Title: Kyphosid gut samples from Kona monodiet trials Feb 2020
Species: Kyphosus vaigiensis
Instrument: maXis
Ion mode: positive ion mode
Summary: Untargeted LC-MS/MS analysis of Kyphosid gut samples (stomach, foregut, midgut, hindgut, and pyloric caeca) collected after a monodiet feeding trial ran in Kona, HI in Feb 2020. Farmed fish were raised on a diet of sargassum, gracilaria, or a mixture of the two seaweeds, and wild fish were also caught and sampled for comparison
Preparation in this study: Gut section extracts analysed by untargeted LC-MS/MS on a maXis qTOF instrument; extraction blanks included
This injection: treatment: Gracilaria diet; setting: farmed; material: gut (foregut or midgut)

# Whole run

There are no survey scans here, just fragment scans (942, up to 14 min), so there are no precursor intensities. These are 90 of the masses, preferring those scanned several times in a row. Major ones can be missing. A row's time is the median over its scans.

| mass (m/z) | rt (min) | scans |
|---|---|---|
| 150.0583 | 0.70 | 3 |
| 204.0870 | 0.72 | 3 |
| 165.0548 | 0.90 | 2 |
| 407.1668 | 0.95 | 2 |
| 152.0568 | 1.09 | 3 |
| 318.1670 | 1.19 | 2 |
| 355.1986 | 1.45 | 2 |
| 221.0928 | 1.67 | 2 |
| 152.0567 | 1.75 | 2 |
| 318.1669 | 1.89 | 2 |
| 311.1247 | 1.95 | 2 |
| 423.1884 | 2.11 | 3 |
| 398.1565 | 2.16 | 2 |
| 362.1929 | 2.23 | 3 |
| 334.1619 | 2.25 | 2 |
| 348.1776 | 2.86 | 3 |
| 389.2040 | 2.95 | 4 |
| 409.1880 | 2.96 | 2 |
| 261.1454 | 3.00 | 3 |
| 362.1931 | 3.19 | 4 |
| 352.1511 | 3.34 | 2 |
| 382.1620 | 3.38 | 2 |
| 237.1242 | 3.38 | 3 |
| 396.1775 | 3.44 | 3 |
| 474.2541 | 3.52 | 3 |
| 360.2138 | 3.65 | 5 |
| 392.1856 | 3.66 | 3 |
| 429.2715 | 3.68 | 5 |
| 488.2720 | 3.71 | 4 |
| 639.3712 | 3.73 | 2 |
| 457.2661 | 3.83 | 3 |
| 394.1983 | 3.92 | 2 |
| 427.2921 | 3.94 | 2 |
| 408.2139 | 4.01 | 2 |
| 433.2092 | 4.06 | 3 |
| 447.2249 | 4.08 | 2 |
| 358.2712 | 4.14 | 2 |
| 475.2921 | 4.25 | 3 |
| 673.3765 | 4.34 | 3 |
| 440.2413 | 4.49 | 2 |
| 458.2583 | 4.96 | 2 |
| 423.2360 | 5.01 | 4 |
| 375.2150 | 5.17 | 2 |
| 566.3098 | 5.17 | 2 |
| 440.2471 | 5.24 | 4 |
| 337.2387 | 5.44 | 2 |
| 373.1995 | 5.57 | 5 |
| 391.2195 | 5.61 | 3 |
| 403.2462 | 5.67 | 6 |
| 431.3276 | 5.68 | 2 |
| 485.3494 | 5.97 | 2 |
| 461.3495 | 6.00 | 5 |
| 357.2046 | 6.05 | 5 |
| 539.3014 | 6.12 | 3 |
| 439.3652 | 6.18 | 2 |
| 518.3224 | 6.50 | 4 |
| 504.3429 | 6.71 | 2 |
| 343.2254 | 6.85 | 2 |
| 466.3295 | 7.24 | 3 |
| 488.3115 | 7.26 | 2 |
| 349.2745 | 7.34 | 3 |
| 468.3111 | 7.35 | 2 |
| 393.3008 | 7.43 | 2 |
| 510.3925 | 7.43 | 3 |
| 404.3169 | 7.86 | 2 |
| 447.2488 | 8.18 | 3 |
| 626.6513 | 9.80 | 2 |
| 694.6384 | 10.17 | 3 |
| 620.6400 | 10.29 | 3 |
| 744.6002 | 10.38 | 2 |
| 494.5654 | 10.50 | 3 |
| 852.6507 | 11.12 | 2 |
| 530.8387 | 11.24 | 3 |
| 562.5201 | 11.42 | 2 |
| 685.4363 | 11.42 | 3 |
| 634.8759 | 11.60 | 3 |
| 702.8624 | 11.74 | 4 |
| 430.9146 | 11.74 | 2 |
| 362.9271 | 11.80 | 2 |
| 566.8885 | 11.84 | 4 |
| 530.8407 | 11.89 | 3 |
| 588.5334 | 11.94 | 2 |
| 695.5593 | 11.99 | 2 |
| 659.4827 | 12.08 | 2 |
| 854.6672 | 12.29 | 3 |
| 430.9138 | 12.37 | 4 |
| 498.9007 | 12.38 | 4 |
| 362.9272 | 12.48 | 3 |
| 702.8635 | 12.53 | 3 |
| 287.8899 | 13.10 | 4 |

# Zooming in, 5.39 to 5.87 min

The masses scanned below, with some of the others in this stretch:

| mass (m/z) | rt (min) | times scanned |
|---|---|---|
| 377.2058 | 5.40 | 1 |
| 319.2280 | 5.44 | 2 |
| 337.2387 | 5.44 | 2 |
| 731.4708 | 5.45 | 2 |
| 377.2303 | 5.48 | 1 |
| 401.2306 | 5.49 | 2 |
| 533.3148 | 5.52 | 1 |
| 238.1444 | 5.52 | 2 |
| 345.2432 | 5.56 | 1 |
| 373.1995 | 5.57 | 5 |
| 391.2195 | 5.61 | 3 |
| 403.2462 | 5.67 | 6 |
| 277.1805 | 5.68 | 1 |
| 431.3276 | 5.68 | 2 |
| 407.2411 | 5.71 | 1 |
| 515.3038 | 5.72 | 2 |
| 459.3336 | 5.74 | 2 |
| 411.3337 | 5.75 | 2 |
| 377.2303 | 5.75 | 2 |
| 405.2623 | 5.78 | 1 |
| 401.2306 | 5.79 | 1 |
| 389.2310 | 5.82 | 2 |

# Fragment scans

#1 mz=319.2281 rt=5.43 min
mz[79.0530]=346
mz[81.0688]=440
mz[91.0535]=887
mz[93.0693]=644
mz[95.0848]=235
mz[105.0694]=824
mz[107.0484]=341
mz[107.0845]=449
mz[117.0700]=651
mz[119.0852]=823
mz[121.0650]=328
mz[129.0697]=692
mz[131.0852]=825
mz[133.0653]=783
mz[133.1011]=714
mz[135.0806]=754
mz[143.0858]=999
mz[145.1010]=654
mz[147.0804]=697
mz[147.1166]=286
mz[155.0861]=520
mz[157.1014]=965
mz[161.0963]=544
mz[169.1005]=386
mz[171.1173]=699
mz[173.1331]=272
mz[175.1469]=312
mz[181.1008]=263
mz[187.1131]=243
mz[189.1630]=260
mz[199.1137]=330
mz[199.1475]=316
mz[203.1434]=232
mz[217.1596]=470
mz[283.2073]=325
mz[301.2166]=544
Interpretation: Ion formula C20H31O3+; adduct and structure open. Estimated probability 1.00.
Fragment ions:
81.0688 C6H9+
91.0535 C7H7+
93.0693 C7H9+
95.0848 C7H11+
105.0694 C8H9+
107.0484 C7H7O+
107.0845 C8H11+
117.0700 C9H9+
119.0852 C9H11+
121.0650 C8H9O+
129.0697 C10H9+
131.0852 C10H11+
133.0653 C9H9O+
133.1011 C10H13+
135.0806 C9H11O+
143.0858 C11H11+
145.1010 C11H13+
147.0804 C10H11O+
147.1166 C11H15+
155.0861 C12H11+
157.1014 C12H13+
161.0963 C11H13O+
169.1005 C13H13+
171.1173 C13H15+
175.1469 C13H19+
189.1630 C14H21+
199.1475 C15H19+
203.1434 C14H19O+
301.2166 C20H29O2+

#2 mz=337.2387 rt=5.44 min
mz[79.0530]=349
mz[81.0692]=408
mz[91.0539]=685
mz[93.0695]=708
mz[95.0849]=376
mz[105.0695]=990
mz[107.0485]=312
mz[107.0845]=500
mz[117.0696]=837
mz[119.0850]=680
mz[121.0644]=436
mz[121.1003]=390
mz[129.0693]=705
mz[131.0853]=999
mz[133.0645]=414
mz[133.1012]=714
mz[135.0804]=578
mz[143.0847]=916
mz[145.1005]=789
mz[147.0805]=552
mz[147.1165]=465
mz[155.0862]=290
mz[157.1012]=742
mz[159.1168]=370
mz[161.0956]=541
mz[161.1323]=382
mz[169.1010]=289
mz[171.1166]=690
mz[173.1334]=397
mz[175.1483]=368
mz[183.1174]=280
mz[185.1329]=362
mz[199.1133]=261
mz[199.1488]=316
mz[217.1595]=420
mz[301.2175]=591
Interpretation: Ion formula C20H33O4+; adduct and structure open. Estimated probability 1.00.
Fragment ions:
81.0692 C6H9+
91.0539 C7H7+
93.0695 C7H9+
95.0849 C7H11+
105.0695 C8H9+
107.0485 C7H7O+
107.0845 C8H11+
117.0696 C9H9+
119.0850 C9H11+
121.0644 C8H9O+
121.1003 C9H13+
129.0693 C10H9+
131.0853 C10H11+
133.0645 C9H9O+
133.1012 C10H13+
135.0804 C9H11O+
143.0847 C11H11+
145.1005 C11H13+
147.0805 C10H11O+
147.1165 C11H15+
157.1012 C12H13+
159.1168 C12H15+
161.0956 C11H13O+
161.1323 C12H17+
169.1010 C13H13+
171.1166 C13H15+
175.1483 C13H19+
185.1329 C14H17+

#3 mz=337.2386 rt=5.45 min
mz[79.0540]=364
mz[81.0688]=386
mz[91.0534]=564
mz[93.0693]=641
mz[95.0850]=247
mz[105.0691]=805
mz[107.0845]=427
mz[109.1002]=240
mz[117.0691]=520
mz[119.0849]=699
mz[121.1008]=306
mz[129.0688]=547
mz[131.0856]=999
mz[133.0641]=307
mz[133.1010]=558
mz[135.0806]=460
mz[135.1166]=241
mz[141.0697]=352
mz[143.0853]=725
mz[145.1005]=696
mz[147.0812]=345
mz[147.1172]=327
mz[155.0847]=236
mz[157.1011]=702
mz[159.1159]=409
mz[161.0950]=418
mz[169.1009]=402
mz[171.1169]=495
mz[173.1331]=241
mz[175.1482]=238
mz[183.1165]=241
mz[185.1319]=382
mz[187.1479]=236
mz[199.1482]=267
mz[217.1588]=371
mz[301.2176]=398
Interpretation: Ion formula C20H33O4+; adduct and structure open. Estimated probability 1.00.
Fragment ions:
79.0540 C6H7+
81.0688 C6H9+
91.0534 C7H7+
93.0693 C7H9+
95.0850 C7H11+
105.0691 C8H9+
107.0845 C8H11+
109.1002 C8H13+
117.0691 C9H9+
119.0849 C9H11+
121.1008 C9H13+
129.0688 C10H9+
131.0856 C10H11+
133.0641 C9H9O+
133.1010 C10H13+
135.0806 C9H11O+
135.1166 C10H15+
141.0697 C11H9+
143.0853 C11H11+
145.1005 C11H13+
147.1172 C11H15+
155.0847 C12H11+
157.1011 C12H13+
159.1159 C12H15+
161.0950 C11H13O+
169.1009 C13H13+
171.1169 C13H15+
175.1482 C13H19+
183.1165 C14H15+
185.1319 C14H17+
187.1479 C14H19+
217.1588 C15H21O+

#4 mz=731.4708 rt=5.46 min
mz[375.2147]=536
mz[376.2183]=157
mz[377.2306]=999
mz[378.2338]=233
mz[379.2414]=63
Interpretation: Best ion formula, uncertain: C40H68NaO10+. This ion alone may not settle the call. Estimated probability 0.64.
Fragment ions:
379.2414 C29H31+

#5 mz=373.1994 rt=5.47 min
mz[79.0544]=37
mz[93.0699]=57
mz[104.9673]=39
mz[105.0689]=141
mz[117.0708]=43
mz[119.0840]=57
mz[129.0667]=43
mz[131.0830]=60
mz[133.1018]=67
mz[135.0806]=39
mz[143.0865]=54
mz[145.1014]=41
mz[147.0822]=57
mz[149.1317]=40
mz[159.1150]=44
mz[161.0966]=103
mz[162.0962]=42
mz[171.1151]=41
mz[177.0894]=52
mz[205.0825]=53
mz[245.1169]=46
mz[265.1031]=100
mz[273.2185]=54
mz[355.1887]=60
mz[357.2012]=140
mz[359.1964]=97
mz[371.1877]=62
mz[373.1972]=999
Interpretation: Best ion formula, uncertain: C20H30NaO5+. Estimated probability 0.85.
Fragment ions:
79.0544 C6H7+
93.0699 C7H9+
105.0689 C8H9+
133.1018 C10H13+
135.0806 C9H11O+
145.1014 C11H13+
149.1317 C11H17+
161.0966 C11H13O+
205.0825 C10H14NaO3+
245.1169 C15H17O3+
265.1031 C12H18NaO5+
273.2185 C17H30NaO+
355.1887 C20H28NaO4+
373.1972 precursor

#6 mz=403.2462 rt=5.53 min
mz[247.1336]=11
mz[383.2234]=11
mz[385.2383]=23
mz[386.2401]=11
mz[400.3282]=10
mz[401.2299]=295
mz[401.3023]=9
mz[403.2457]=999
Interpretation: Best ion formula, uncertain: C22H36NaO5+. This scan alone may not settle the call.

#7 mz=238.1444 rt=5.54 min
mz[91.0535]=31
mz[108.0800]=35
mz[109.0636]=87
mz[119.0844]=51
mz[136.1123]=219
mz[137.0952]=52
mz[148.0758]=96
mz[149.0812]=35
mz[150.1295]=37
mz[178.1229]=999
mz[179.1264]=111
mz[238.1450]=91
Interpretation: Likely formula C13H19NO3 ([M+H]+, ion C13H20NO3+). This scan alone may not settle the call. Estimated probability 0.83.
Fragment ions:
109.0636 C7H9O+
119.0844 C9H11+
136.1123 C9H14N+
137.0952 C9H13O+
148.0758 C9H10NO+
178.1229 C11H16NO+
238.1450 precursor

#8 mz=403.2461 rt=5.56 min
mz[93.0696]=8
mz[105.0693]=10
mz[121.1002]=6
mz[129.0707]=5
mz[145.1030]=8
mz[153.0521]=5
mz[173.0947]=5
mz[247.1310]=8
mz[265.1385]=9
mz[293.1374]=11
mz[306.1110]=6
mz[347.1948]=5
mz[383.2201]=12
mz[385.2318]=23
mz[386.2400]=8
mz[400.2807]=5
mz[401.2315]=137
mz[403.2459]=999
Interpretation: Best ion formula, uncertain: C22H36NaO5+. This scan alone may not settle the call.

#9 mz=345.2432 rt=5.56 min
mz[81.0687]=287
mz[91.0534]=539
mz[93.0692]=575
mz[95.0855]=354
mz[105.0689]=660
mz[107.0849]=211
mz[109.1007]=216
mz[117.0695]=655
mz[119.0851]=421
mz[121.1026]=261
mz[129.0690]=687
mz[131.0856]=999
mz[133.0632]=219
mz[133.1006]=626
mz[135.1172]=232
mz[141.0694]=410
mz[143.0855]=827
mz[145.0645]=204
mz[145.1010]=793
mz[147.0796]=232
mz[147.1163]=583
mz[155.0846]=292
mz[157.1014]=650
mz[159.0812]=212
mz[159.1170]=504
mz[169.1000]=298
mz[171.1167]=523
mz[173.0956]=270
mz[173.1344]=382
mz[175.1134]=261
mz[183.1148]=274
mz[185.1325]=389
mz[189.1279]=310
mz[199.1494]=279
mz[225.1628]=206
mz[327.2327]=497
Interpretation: Ion formula C22H33O3+; adduct and structure open. Estimated probability 1.00.
Fragment ions:
81.0687 C6H9+
91.0534 C7H7+
93.0692 C7H9+
95.0855 C7H11+
105.0689 C8H9+
107.0849 C8H11+
109.1007 C8H13+
117.0695 C9H9+
119.0851 C9H11+
129.0690 C10H9+
131.0856 C10H11+
133.1006 C10H13+
135.1172 C10H15+
141.0694 C11H9+
143.0855 C11H11+
145.0645 C10H9O+
145.1010 C11H13+
147.0796 C10H11O+
147.1163 C11H15+
155.0846 C12H11+
157.1014 C12H13+
159.1170 C12H15+
169.1000 C13H13+
171.1167 C13H15+
173.0956 C12H13O+
185.1325 C14H17+
189.1279 C13H17O+
225.1628 C17H21+
327.2327 C22H31O2+

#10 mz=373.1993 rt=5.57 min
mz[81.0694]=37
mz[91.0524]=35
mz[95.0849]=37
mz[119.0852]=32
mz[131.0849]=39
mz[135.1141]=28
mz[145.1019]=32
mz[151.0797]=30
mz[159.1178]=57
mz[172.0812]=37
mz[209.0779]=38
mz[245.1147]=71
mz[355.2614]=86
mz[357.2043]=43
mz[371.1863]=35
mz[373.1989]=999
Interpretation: Ion formula C20H30NaO5+; adduct and structure open.

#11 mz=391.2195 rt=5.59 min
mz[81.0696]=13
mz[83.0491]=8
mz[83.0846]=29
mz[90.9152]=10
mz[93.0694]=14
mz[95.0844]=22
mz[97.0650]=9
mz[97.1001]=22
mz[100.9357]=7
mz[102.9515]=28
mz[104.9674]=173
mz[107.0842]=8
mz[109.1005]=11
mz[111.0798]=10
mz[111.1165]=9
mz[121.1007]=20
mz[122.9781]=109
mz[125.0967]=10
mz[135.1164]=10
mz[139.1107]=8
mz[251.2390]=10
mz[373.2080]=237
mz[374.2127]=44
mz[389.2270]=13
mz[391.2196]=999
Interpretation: Losses from the precursor: H2O to 373.2080. Fragments with one fitting formula: 121.1007 C9H13+, 93.0694 C7H9+, 83.0846 C6H11+, 81.0696 C6H9+.

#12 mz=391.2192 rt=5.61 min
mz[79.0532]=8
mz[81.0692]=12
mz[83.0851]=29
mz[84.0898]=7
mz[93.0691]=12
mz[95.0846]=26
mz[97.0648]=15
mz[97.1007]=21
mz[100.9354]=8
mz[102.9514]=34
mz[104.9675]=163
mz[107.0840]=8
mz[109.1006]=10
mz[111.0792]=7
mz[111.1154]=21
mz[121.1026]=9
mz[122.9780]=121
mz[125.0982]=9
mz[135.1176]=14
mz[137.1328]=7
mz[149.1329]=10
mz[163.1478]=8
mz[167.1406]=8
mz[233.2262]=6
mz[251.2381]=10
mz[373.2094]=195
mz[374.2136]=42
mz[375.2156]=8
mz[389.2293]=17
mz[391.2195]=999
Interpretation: Fragments with one fitting formula: 97.1007 C7H13+, 97.0648 C6H9O+, 95.0846 C7H11+, 93.0691 C7H9+, 83.0851 C6H11+, 81.0692 C6H9+.

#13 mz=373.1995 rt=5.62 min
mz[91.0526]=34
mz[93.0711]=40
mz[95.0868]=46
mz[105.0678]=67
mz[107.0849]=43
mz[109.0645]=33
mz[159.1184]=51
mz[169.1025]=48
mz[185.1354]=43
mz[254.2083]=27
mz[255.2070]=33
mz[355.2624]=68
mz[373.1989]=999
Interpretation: Best ion formula, uncertain: C20H30NaO5+.

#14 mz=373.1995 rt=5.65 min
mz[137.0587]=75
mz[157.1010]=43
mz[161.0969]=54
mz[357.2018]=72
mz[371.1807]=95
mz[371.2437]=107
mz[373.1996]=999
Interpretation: Best ion formula, uncertain: C20H30NaO5+.

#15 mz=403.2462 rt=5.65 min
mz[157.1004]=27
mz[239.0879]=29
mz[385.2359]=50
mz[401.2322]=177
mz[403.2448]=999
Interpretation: Likely formula C22H36O5 ([M+Na]+, ion C22H36NaO5+).

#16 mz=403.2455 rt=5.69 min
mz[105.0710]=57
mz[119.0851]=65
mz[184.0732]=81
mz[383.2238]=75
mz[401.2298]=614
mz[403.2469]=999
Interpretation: Best ion formula, uncertain: C22H36NaO5+. This scan alone may not settle the call.

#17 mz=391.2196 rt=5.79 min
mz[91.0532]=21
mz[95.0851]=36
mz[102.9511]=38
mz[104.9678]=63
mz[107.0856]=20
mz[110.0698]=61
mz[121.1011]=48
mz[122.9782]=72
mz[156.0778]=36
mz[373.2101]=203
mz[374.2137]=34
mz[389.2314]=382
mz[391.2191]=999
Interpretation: Fragments with one fitting formula: 121.1011 C9H13+, 107.0856 C8H11+, 95.0851 C7H11+.

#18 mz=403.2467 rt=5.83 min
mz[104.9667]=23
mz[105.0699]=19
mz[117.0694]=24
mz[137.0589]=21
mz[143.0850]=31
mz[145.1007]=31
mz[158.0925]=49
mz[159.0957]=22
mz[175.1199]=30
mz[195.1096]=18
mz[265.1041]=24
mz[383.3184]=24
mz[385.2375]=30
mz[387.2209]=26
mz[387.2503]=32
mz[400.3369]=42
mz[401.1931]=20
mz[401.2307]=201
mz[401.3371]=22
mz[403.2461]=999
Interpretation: Ion formula C22H36NaO5+; adduct and structure open.

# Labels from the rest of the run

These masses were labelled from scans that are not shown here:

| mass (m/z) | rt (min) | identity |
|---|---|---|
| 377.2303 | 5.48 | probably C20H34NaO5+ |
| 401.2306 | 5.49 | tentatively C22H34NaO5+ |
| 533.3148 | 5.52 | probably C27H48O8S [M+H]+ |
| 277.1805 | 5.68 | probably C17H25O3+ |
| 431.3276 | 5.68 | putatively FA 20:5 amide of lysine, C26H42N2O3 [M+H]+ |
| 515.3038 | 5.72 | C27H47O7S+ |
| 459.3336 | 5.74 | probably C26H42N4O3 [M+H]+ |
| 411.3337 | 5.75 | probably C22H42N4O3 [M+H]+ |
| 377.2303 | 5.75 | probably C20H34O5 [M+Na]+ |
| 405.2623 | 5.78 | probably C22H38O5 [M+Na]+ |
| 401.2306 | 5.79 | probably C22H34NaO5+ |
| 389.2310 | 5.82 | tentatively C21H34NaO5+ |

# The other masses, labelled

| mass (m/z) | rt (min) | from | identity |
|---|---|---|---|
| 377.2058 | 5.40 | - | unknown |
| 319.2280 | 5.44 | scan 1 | C20H31O3+ |
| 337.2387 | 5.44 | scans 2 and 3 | C20H33O4+ |
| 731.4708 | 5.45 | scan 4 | tentatively C40H68NaO10+ |
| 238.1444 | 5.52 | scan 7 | probably C13H19NO3 [M+H]+ |
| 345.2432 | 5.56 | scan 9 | C22H33O3+ |
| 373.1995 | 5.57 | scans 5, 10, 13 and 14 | tentatively C20H30NaO5+ |
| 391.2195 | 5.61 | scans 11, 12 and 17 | unknown |
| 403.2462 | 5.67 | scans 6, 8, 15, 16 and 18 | probably C22H36O5 [M+Na]+ |
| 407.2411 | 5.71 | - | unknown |